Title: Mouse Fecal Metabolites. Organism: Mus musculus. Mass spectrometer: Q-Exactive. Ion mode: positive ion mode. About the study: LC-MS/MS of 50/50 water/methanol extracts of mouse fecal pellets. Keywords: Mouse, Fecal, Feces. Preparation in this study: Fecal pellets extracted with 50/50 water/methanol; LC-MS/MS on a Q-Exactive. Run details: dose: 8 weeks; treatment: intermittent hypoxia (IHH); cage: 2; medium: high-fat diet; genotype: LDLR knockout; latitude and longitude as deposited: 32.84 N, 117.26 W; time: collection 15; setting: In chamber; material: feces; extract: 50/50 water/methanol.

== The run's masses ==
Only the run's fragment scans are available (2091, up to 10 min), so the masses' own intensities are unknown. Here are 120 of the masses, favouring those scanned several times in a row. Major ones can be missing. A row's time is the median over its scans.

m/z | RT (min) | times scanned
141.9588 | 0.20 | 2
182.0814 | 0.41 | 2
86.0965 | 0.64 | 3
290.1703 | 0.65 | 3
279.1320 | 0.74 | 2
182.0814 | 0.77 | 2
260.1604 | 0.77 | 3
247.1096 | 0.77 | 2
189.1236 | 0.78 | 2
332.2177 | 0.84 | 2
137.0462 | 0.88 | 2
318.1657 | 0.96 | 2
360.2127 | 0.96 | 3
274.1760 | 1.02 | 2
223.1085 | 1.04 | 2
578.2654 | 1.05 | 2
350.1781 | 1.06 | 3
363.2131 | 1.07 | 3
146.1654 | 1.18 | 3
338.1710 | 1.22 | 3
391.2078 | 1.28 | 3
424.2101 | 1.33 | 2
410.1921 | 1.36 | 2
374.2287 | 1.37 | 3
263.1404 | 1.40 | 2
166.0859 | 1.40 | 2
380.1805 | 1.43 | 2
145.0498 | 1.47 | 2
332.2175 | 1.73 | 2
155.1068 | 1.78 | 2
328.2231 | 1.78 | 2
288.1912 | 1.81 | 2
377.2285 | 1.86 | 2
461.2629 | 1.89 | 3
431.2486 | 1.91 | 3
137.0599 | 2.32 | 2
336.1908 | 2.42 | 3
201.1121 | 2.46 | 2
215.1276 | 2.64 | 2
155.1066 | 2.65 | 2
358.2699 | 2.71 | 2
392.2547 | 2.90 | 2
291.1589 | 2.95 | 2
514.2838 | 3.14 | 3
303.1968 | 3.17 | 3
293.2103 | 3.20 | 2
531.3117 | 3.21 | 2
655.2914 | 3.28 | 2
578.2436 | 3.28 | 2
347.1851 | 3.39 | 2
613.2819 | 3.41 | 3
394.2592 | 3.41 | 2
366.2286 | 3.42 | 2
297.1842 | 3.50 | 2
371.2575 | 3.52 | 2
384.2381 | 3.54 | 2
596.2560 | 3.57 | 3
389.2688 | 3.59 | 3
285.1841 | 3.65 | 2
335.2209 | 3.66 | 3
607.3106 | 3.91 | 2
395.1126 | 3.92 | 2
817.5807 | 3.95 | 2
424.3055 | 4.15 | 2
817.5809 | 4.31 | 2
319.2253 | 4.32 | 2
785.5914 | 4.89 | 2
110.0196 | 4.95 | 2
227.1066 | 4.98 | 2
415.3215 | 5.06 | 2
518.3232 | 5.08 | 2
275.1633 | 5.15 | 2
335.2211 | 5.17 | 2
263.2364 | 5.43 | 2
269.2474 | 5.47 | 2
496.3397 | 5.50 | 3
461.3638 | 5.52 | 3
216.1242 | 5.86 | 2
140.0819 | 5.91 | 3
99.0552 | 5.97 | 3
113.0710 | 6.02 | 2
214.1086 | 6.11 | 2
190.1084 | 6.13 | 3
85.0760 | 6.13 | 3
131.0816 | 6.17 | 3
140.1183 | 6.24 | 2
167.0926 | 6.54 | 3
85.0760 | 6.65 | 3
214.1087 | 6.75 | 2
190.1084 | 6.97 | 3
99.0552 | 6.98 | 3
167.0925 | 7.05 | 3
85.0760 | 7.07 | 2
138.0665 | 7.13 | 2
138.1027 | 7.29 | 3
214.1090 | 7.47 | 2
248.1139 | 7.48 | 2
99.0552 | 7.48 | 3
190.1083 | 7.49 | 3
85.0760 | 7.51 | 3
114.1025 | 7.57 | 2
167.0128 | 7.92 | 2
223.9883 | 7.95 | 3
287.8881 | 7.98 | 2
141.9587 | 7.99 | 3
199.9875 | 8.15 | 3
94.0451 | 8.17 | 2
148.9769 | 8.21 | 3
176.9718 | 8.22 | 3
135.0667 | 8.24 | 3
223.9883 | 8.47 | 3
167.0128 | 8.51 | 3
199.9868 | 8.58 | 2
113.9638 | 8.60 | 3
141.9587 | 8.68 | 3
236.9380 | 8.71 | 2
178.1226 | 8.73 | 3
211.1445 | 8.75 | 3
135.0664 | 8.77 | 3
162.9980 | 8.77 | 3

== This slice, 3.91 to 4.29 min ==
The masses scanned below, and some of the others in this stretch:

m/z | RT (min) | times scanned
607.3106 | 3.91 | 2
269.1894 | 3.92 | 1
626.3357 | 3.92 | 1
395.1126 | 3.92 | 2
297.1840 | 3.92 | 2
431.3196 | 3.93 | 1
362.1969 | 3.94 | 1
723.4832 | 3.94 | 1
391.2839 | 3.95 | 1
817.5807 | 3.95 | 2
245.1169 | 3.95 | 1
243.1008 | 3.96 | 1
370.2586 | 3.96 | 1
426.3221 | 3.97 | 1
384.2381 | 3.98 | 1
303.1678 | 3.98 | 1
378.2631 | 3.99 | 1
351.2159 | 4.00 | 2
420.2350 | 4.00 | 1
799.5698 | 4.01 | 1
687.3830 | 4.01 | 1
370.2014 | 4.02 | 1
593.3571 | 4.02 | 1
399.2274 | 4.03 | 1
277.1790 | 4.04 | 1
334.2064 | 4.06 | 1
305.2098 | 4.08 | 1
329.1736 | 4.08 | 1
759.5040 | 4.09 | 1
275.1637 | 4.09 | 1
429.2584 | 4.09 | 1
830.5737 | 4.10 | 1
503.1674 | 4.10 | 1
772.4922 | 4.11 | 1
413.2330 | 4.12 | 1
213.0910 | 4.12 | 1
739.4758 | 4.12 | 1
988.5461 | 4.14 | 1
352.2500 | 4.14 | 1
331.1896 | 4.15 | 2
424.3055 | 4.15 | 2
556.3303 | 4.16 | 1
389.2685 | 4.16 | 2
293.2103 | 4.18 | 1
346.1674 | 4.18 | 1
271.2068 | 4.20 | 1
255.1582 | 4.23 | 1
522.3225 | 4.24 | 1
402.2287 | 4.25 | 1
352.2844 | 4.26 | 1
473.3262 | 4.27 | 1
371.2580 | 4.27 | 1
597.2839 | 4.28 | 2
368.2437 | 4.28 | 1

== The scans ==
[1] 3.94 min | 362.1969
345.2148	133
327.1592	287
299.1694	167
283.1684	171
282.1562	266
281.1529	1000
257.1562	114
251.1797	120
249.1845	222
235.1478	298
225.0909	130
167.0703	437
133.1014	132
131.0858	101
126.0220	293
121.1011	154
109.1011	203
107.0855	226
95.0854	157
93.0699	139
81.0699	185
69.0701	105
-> Ion C20H28NO5+, likely [M+NH4]+ of C20H24O5; structure open.
Assigned peaks: 69.0701 C5H9+; 81.0699 C6H9+; 93.0699 C7H9+; 95.0854 C7H11+; 107.0855 C8H11+; 109.1011 C8H13+; 121.1011 C9H13+; 131.0858 C10H11+; 133.1014 C10H13+; 167.0703 C9H11O3+; 235.1478 C18H19+; 249.1845 C16H25O2+; 251.1797 C19H23+; 281.1529 C19H21O2+; 283.1684 C19H23O2+ (CH5NO3 lost); 327.1592 C20H23O4+ (H2O + NH3 lost)

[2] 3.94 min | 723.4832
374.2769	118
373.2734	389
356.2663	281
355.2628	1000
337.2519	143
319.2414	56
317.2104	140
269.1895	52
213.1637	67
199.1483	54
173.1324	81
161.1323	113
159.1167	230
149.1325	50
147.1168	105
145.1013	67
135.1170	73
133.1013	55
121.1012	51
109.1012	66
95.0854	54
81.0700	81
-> By mass alone: 173.1324 C13H17+, 161.1323 C12H17+, 159.1167 C12H15+, 149.1325 C11H17+, 147.1168 C11H15+, 145.1013 C11H13+, 135.1170 C10H15+, 133.1013 C10H13+, 121.1012 C9H13+, 109.1012 C8H13+, 95.0854 C7H11+, 81.0700 C6H9+.

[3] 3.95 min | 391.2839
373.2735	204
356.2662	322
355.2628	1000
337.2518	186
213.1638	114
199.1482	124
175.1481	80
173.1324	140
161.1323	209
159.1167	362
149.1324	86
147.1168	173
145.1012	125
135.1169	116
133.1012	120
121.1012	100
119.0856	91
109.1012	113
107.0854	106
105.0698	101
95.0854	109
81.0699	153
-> Ion C24H39O4+, likely [M+H-H2O]+ of C24H40O5; structure open.
Structure candidates, most likely first: 3alpha,12alpha-Dihydroxy-5beta-chol-8-en-24-oic Acid, CC(CCC(=O)O)C1CCC2C3=C(CC(O)C21C)C1(C)CCC(O)CC1CC3 as [M+H]+ 16%; cholic acid, CC(CCC(=O)O)C1CCC2C3C(O)CC4CC(O)CCC4(C)C3CC(O)C12C as [M+H-H2O]+ 10%; avicholic acid, CC(CCC(=O)O)C1C(O)CC2C3C(O)CC4CC(O)CCC4(C)C3CCC21C as [M+H-H2O]+ 3%; other 71%
Assigned peaks: 81.0699 C6H9+; 95.0854 C7H11+; 105.0698 C8H9+; 107.0854 C8H11+; 109.1012 C8H13+; 119.0856 C9H11+; 121.1012 C9H13+; 133.1012 C10H13+; 135.1169 C10H15+; 145.1012 C11H13+; 147.1168 C11H15+; 149.1324 C11H17+; 159.1167 C12H15+; 161.1323 C12H17+; 173.1324 C13H17+; 175.1481 C13H19+; 199.1482 C15H19+; 213.1638 C16H21+; 337.2518 C24H33O+ (3 H2O lost); 355.2628 C24H35O2+ (2 H2O lost); 373.2735 C24H37O3+ (H2O lost)

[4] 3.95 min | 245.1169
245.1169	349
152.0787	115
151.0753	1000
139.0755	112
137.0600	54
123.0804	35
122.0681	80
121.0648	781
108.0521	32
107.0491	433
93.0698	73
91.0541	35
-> [M+H]+ of C15H16O3; probably Batatasin IV, COc1cc(O)cc(CCc2ccccc2O)c1 or a near isomer. Class: Stilbenes.
Structure candidates for C15H16O3 [M+H]+, most likely first: Batatasin IV, COc1cc(O)cc(CCc2ccccc2O)c1 42%; COc1cc(O)cc(CCc2ccc(O)cc2)c1 23%; batatasin III, COc1cc(O)cc(CCc2cccc(O)c2)c1 9%; other 26%
Assigned peaks: 93.0698 C7H9+; 107.0491 C7H7O+; 121.0648 C8H9O+; 137.0600 C8H9O2+; 139.0755 C8H11O2+; 151.0753 C9H11O2+ (C6H6O lost); 245.1169 C15H17O3+ precursor

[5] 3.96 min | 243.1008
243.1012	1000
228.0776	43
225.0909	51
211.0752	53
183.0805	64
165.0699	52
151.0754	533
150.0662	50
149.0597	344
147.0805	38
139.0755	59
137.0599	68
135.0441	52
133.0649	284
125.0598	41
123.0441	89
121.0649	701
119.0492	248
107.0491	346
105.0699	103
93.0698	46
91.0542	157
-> Ion formula C15H15O3+; adduct and structure open. Class: Stilbenes.
Assigned peaks: 91.0542 C7H7+; 93.0698 C7H9+; 105.0699 C8H9+; 107.0491 C7H7O+; 119.0492 C8H7O+; 121.0649 C8H9O+; 123.0441 C7H7O2+; 125.0598 C7H9O2+; 133.0649 C9H9O+; 135.0441 C8H7O2+; 137.0599 C8H9O2+; 139.0755 C8H11O2+; 147.0805 C10H11O+ (C5H4O2 lost); 149.0597 C9H9O2+ (C6H6O lost); 151.0754 C9H11O2+ (C6H4O lost); 165.0699 C13H9+ (C2H6O3 lost); 183.0805 C13H11O+ (C2H4O2 lost); 211.0752 C14H11O2+ (CH4O lost); 225.0909 C15H13O2+ (H2O lost); 243.1012 C15H15O3+ precursor

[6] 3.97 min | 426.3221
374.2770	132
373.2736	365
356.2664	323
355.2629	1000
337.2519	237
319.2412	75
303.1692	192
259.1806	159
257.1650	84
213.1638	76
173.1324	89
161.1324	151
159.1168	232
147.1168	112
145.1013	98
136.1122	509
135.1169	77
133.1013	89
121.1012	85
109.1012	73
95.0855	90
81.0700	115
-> Ion formula C24H44NO5+; adduct and structure open. Class: Steroids and steroid derivatives.
Assigned peaks: 81.0700 C6H9+; 95.0855 C7H11+; 109.1012 C8H13+; 121.1012 C9H13+; 133.1013 C10H13+; 135.1169 C10H15+; 145.1013 C11H13+; 147.1168 C11H15+; 159.1168 C12H15+; 161.1324 C12H17+; 173.1324 C13H17+; 213.1638 C16H21+; 337.2519 C24H33O+; 355.2629 C24H35O2+; 373.2736 C24H37O3+ (2 H2O + NH3 lost)

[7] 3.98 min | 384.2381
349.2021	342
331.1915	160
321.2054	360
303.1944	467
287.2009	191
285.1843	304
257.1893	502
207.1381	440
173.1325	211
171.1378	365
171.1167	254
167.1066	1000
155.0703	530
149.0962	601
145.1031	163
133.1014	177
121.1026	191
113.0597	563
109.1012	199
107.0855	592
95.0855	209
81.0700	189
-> Ion C20H34NO6+, likely [M+NH4]+ of C20H30O6; structure open.
Assigned peaks: 81.0700 C6H9+; 95.0855 C7H11+; 107.0855 C8H11+; 109.1012 C8H13+; 113.0597 C6H9O2+; 133.1014 C10H13+; 149.0962 C10H13O+; 155.0703 C8H11O3+; 167.1066 C10H15O2+; 171.1167 C13H15+; 171.1378 C10H19O2+; 173.1325 C13H17+; 207.1381 C13H19O2+; 257.1893 C18H25O+; 285.1843 C19H25O2+; 287.2009 C19H27O2+; 303.1944 C19H27O3+; 321.2054 C19H29O4+ (CH5NO2 lost); 331.1915 C20H27O4+ (2 H2O + NH3 lost); 349.2021 C20H29O5+ (H2O + NH3 lost)

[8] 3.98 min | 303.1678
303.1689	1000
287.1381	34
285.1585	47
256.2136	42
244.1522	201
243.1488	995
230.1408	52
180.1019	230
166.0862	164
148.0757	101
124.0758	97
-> [M+H]+ of C17H22N2O3; a weak lead is CCC1=C(C)C(=O)NC1=Cc1[nH]c(C)c(CCC(=O)O)c1C or something close to it. Class: Tetrapyrroles and derivatives.
Structure candidates for C17H22N2O3 [M+H]+, most likely first: CCC1=C(C)C(=O)NC1=Cc1[nH]c(C)c(CCC(=O)O)c1C 29%; CCC1=C(CC)C(=Cc2[nH]cc(CCC(=O)O)c2C)NC1=O 5%; CCC1=C(C)C(=O)NC1=Cc1cc(C)c(CCCC(=O)O)[nH]1 4%; other 62%
Assigned peaks: 124.0758 C7H10NO+; 148.0757 C9H10NO+; 166.0862 C9H12NO2+; 180.1019 C10H14NO2+; 243.1488 C15H19N2O+ (C2H4O2 lost); 285.1585 C17H21N2O2+ (H2O lost); 303.1689 C17H23N2O3+ precursor

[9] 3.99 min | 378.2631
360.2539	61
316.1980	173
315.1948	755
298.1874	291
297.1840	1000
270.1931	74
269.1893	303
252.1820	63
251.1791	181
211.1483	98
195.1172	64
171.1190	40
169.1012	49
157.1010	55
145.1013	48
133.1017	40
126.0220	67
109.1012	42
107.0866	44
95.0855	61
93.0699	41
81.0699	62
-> Ion C22H36NO4+, likely [M+NH4]+ of C22H32O4; structure open. Class: Prenol lipids.
Assigned peaks: 81.0699 C6H9+; 93.0699 C7H9+; 95.0855 C7H11+; 107.0866 C8H11+; 109.1012 C8H13+; 145.1013 C11H13+; 157.1010 C12H13+; 169.1012 C13H13+; 195.1172 C15H15+; 251.1791 C19H23+; 269.1893 C19H25O+; 297.1840 C20H25O2+; 315.1948 C20H27O3+; 360.2539 C22H34NO3+ (H2O lost)

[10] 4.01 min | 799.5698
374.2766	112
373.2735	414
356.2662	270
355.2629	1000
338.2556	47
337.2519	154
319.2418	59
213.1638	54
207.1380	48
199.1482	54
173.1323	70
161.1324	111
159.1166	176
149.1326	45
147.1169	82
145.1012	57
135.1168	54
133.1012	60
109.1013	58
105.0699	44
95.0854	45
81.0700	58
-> Tentative composition C48H79O9+. Another ion of the same compound would help confirm this.
Assigned peaks: 81.0700 C6H9+; 95.0854 C7H11+; 105.0699 C8H9+; 109.1013 C8H13+; 133.1012 C10H13+; 135.1168 C10H15+; 145.1012 C11H13+; 147.1169 C11H15+; 149.1326 C11H17+; 159.1166 C12H15+; 161.1324 C12H17+; 173.1323 C13H17+; 199.1482 C15H19+; 207.1380 C13H19O2+; 213.1638 C16H21+; 319.2418 C24H31+; 337.2519 C24H33O+; 355.2629 C24H35O2+; 373.2735 C24H37O3+

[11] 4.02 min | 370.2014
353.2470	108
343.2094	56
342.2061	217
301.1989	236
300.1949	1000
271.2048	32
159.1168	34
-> Precursor loses CO to 342.2061. Tentative formulas, best first: C22H28NO4+ 0.34.

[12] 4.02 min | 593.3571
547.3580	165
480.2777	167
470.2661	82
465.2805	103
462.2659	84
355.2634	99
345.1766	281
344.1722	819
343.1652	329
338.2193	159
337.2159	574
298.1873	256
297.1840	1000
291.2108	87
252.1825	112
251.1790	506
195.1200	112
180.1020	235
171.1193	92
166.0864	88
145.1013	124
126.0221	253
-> The ion at 297.1840 would be the monomer if this is a proton-bound dimer. By mass alone: 145.1013 C11H13+.

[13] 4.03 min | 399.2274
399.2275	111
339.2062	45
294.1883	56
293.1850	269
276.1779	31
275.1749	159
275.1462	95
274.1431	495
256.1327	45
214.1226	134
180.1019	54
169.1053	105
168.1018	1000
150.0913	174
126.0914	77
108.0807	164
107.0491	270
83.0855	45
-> Ion C23H31N2O4+, likely [M+H]+ of C23H30N2O4; structure open.
Assigned peaks: 83.0855 C6H11+; 107.0491 C7H7O+; 108.0807 C7H10N+; 126.0914 C7H12NO+; 150.0913 C9H12NO+; 168.1018 C9H14NO2+; 180.1019 C10H14NO2+; 214.1226 C14H16NO+; 256.1327 C16H18NO2+; 274.1431 C16H20NO3+; 275.1749 C16H23N2O2+; 293.1850 C16H25N2O3+; 339.2062 C21H27N2O2+ (C2H4O2 lost); 399.2275 C23H31N2O4+ precursor

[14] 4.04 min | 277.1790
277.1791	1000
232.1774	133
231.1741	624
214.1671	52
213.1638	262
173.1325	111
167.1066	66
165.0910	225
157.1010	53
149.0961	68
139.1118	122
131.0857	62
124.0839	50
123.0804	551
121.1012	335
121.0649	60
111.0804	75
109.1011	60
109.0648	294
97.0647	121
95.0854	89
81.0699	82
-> [M+H]+ of C17H24O3; best candidate, uncertain: 13-Keto-8(14)-Podocarpen-18-oic acid, CC1(C(=O)O)CCCC2(C)C3CCC(=O)C=C3CCC12.
Structure candidates for C17H24O3 [M+H]+, most likely first: 13-Keto-8(14)-Podocarpen-18-oic acid, CC1(C(=O)O)CCCC2(C)C3CCC(=O)C=C3CCC12 61%; other 39%
Assigned peaks: 81.0699 C6H9+; 95.0854 C7H11+; 97.0647 C6H9O+; 109.0648 C7H9O+; 109.1011 C8H13+; 111.0804 C7H11O+; 121.0649 C8H9O+; 121.1012 C9H13+; 123.0804 C8H11O+; 131.0857 C10H11+; 139.1118 C9H15O+; 149.0961 C10H13O+; 157.1010 C12H13+; 165.0910 C10H13O2+; 167.1066 C10H15O2+; 173.1325 C13H17+; 213.1638 C16H21+ (CH2O2 + H2O lost); 231.1741 C16H23O+ (CH2O2 lost); 277.1791 C17H25O3+ precursor

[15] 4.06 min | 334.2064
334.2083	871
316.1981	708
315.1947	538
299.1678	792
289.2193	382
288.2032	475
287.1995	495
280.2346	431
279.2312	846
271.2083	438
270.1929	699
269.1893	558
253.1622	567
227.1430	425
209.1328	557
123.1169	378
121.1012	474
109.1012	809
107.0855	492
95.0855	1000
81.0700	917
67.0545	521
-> Precursor loses H2O to 316.1981, CH2O2 to 288.2032. By mass alone: 123.1169 C9H15+, 121.1012 C9H13+, 109.1012 C8H13+, 107.0855 C8H11+, 95.0855 C7H11+, 81.0700 C6H9+, 67.0545 C5H7+.

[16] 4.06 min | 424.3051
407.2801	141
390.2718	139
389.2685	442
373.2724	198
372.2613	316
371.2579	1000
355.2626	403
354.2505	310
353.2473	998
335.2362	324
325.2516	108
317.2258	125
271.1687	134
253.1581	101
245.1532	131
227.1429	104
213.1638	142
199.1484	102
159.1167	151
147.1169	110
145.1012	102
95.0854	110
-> [M+NH4]+ of C24H38O5; probably 3-alpha-7-beta-12-keto, CC(CCC(=O)O)C1CCC2C3C(O)CC4CC(O)CCC4(C)C3CC(=O)C12C or a near isomer. Class: Steroids and steroid derivatives.
Structure candidates for C24H38O5 [M+NH4]+, most likely first: 3-alpha-7-beta-12-keto, CC(CCC(=O)O)C1CCC2C3C(O)CC4CC(O)CCC4(C)C3CC(=O)C12C 48%; 3alpha,12beta-Dihydroxy-11-oxo-5beta-cholan-24-oic Acid, CC(CCC(=O)O)C1CCC2C3CCC4CC(O)CCC4(C)C3C(=O)C(O)C12C 7%; CC(CCC(=O)O)C1CCC2C3C(O)CC4CC(O)CCC4(C)C3C(=O)CC12C 3%; other 42%
Assigned peaks: 95.0854 C7H11+; 145.1012 C11H13+; 147.1169 C11H15+; 159.1167 C12H15+; 199.1484 C15H19+; 213.1638 C16H21+; 227.1429 C16H19O+; 325.2516 C23H33O+; 335.2362 C24H31O+; 353.2473 C24H33O2+; 371.2579 C24H35O3+ (2 H2O + NH3 lost); 389.2685 C24H37O4+ (H2O + NH3 lost); 407.2801 C24H39O5+ (NH3 lost)

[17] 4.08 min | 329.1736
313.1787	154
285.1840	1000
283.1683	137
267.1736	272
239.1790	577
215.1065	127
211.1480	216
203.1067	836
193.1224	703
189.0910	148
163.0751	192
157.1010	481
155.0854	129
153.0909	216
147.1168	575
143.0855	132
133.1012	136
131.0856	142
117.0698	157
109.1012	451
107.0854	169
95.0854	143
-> Ion formula C20H25O4+; adduct and structure open.
Assigned peaks: 95.0854 C7H11+; 107.0854 C8H11+; 109.1012 C8H13+; 117.0698 C9H9+; 131.0856 C10H11+; 133.1012 C10H13+; 143.0855 C11H11+; 147.1168 C11H15+; 153.0909 C9H13O2+; 155.0854 C12H11+; 157.1010 C12H13+; 163.0751 C10H11O2+; 189.0910 C12H13O2+; 193.1224 C12H17O2+; 203.1067 C13H15O2+; 211.1480 C16H19+; 215.1065 C14H15O2+; 239.1790 C18H23+ (C2H2O4 lost); 267.1736 C19H23O+ (CH2O3 lost); 283.1683 C19H23O2+ (CH2O2 lost); 285.1840 C19H25O2+ (CO2 lost)

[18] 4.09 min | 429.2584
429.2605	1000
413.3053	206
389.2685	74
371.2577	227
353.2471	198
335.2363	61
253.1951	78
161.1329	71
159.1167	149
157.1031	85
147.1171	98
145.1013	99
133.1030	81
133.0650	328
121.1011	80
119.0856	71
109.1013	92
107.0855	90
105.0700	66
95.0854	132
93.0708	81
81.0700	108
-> Appears at about the same time as scan 16, and together they fit one molecule, C24H38O5, as [M+NH4]+ there and [M+Na]+ here. The ion is then C24H38NaO5+.
Structure candidates for C24H38O5 [M+Na]+, most likely first: 3alpha,6beta,7beta-Trihydroxy-5beta-chol-22-en-24-oic Acid, CC(C=CC(=O)O)C1CCC2C3C(O)C(O)C4CC(O)CCC4(C)C3CCC12C 9%; 7-Ketodeoxycholic acid, CC(CCC(=O)O)C1CCC2C3C(=O)CC4CC(O)CCC4(C)C3CC(O)C12C 9%; other 82%
Assigned peaks: 81.0700 C6H9+; 93.0708 C7H9+; 95.0854 C7H11+; 105.0700 C8H9+; 107.0855 C8H11+; 109.1013 C8H13+; 119.0856 C9H11+; 121.1011 C9H13+; 133.0650 C9H9O+; 145.1013 C11H13+; 147.1171 C11H15+; 159.1167 C12H15+; 161.1329 C12H17+; 253.1951 C19H25+; 429.2605 C24H38NaO5+ precursor

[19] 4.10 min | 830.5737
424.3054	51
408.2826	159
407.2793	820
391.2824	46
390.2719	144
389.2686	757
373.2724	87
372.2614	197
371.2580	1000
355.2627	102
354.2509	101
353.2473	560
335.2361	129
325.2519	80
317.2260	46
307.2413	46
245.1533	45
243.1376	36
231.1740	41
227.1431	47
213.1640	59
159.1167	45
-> Appears at about the same time as scan 16, and the two masses fit one molecule, C24H38O5, as [M+NH4]+ there and [2M+NH4]+ here. Going by this scan only: [2M+NH4]+ of C24H38O5; probably 3-Dehydrocholic acid, CC(CCC(=O)O)C1CCC2C3C(O)CC4CC(=O)CCC4(C)C3CC(O)C12C or a near isomer. Class: Steroids and steroid derivatives. Another ion of the same compound would help confirm this.
Assigned peaks: 159.1167 C12H15+; 213.1640 C16H21+; 227.1431 C16H19O+; 231.1740 C16H23O+; 245.1533 C16H21O2+; 307.2413 C23H31+; 317.2260 C24H29+; 325.2519 C23H33O+; 335.2361 C24H31O+; 353.2473 C24H33O2+; 355.2627 C24H35O2+; 371.2580 C24H35O3+; 373.2724 C24H37O3+; 389.2686 C24H37O4+; 391.2824 C24H39O4+; 407.2793 C24H39O5+; 424.3054 C24H42NO5+

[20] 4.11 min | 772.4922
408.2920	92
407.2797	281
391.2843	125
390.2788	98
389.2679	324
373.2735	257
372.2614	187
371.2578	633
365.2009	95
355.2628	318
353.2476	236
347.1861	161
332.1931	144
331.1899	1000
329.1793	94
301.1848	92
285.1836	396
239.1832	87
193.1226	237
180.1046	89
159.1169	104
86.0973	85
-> By mass alone: 159.1169 C12H15+, 86.0973 C5H12N+.

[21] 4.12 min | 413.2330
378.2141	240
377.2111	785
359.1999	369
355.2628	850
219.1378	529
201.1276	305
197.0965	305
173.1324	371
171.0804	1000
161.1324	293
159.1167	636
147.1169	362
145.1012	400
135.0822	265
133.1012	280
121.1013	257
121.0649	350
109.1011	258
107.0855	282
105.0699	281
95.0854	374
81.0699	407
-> Tentative composition C25H33O5+.
Assigned peaks: 81.0699 C6H9+; 95.0854 C7H11+; 105.0699 C8H9+; 107.0855 C8H11+; 109.1011 C8H13+; 121.0649 C8H9O+; 121.1013 C9H13+; 133.1012 C10H13+; 145.1012 C11H13+; 147.1169 C11H15+; 159.1167 C12H15+; 161.1324 C12H17+; 171.0804 C12H11O+; 173.1324 C13H17+; 197.0965 C14H13O+; 201.1276 C14H17O+; 219.1378 C14H19O2+; 359.1999 C25H27O2+ (3 H2O lost); 377.2111 C25H29O3+ (2 H2O lost)

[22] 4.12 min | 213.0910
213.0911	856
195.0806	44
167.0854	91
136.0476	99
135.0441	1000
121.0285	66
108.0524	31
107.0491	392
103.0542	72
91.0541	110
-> Ion formula C14H13O2+; adduct and structure open. Class: Stilbenes.
Assigned peaks: 91.0541 C7H7+; 103.0542 C8H7+; 107.0491 C7H7O+; 121.0285 C7H5O2+ (C7H8 lost); 135.0441 C8H7O2+ (C6H6 lost); 167.0854 C13H11+ (CH2O2 lost); 195.0806 C14H11O+ (H2O lost); 213.0911 C14H13O2+ precursor

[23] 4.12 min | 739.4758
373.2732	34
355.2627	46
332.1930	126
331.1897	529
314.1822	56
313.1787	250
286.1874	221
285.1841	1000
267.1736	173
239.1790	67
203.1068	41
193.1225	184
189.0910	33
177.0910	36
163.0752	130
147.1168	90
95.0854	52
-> By mass alone: 147.1168 C11H15+, 95.0854 C7H11+.

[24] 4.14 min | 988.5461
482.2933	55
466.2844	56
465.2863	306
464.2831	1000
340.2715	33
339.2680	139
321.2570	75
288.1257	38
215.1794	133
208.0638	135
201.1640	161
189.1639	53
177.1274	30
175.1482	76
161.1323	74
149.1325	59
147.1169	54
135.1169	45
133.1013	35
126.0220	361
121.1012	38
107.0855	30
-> By mass alone: 161.1323 C12H17+, 149.1325 C11H17+, 147.1169 C11H15+.

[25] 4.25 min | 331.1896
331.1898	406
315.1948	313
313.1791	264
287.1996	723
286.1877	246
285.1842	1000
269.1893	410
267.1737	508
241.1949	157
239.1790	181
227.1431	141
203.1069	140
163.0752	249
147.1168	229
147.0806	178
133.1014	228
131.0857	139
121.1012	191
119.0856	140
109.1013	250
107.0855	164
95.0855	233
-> Ion formula C20H27O4+; adduct and structure open.
Assigned peaks: 95.0855 C7H11+; 107.0855 C8H11+; 109.1013 C8H13+; 119.0856 C9H11+; 121.1012 C9H13+; 131.0857 C10H11+; 133.1014 C10H13+; 147.0806 C10H11O+; 147.1168 C11H15+; 163.0752 C10H11O2+; 203.1069 C13H15O2+; 227.1431 C16H19O+; 239.1790 C18H23+ (C2H4O4 lost); 241.1949 C18H25+ (C2H2O4 lost); 267.1737 C19H23O+ (CH2O2 + H2O lost); 269.1893 C19H25O+ (CH2O3 lost); 285.1842 C19H25O2+ (CH2O2 lost); 287.1996 C19H27O2+ (CO2 lost); 313.1791 C20H25O3+ (H2O lost); 331.1898 C20H27O4+ precursor

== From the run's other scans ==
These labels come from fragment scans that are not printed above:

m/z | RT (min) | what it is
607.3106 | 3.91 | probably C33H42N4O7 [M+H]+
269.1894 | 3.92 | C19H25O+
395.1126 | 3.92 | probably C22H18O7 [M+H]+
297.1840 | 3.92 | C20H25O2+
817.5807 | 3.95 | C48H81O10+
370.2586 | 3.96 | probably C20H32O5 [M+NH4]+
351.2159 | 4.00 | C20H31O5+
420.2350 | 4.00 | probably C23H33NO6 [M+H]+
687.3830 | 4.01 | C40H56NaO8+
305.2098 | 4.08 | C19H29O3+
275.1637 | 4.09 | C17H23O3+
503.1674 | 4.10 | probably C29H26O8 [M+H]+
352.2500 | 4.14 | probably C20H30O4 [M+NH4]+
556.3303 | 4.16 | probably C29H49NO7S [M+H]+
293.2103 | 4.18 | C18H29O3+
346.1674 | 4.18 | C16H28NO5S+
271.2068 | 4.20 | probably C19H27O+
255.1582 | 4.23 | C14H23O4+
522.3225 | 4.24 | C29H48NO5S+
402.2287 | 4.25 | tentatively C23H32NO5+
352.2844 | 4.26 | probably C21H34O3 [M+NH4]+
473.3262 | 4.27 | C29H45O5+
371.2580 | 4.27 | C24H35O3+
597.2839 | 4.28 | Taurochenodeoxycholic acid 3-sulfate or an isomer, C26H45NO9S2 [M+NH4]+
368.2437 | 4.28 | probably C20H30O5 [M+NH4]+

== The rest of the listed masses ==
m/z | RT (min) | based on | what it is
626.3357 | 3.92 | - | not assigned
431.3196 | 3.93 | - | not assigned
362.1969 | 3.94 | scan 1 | probably C20H24O5 [M+NH4]+
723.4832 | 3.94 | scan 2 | not assigned
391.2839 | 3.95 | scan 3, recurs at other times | probably C24H40O5 [M+H-H2O]+ (perhaps background, or a peak's tail)
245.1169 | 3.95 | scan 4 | likely Batatasin IV or an isomer, C15H16O3 [M+H]+
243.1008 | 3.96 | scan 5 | C15H15O3+
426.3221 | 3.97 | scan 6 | C24H44NO5+
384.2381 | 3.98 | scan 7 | probably C20H30O6 [M+NH4]+
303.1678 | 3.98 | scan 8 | tentatively CCC1=C(C)C(=O)NC1=Cc1[nH]c(C)c(CCC(=O)O)c1C or an isomer, C17H22N2O3 [M+H]+
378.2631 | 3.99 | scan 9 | probably C22H32O4 [M+NH4]+
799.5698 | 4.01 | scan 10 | tentatively C48H79O9+
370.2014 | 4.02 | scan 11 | not assigned
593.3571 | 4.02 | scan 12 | not assigned
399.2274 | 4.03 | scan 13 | probably C23H30N2O4 [M+H]+
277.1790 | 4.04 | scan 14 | tentatively 13-Keto-8(14)-Podocarpen-18-oic acid, C17H24O3 [M+H]+
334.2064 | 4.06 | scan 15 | not assigned
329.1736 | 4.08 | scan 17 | C20H25O4+
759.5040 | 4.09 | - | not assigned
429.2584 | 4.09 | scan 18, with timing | probably [M+Na]+ of the molecule that gives 424.3055 (likely 3-alpha-7-beta-12-keto or an isomer)
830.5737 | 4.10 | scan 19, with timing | likely 3-Dehydrocholic acid or an isomer, C24H38O5 [2M+NH4]+, though it may just be [2M+NH4]+ of the molecule that gives 424.3055 (likely 3-alpha-7-beta-12-keto or an isomer)
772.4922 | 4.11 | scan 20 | not assigned
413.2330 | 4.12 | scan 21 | tentatively C25H33O5+
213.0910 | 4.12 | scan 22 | C14H13O2+
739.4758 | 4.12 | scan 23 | not assigned
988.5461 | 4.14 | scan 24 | not assigned
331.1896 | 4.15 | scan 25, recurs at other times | C20H27O4+ (perhaps background, or a peak's tail)
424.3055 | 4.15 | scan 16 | likely 3-alpha-7-beta-12-keto or an isomer, C24H38O5 [M+NH4]+
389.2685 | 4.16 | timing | probably [M+H-H2O]+ of the molecule that gives 424.3055 (likely 3-alpha-7-beta-12-keto or an isomer)

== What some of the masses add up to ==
- At 4.15 min, 3 masses probably come from one molecule, likely 3-alpha-7-beta-12-keto or an isomer (C24H38O5): 424.3055 [M+NH4]+, 429.2584 [M+Na]+ and 389.2685 [M+H-H2O]+.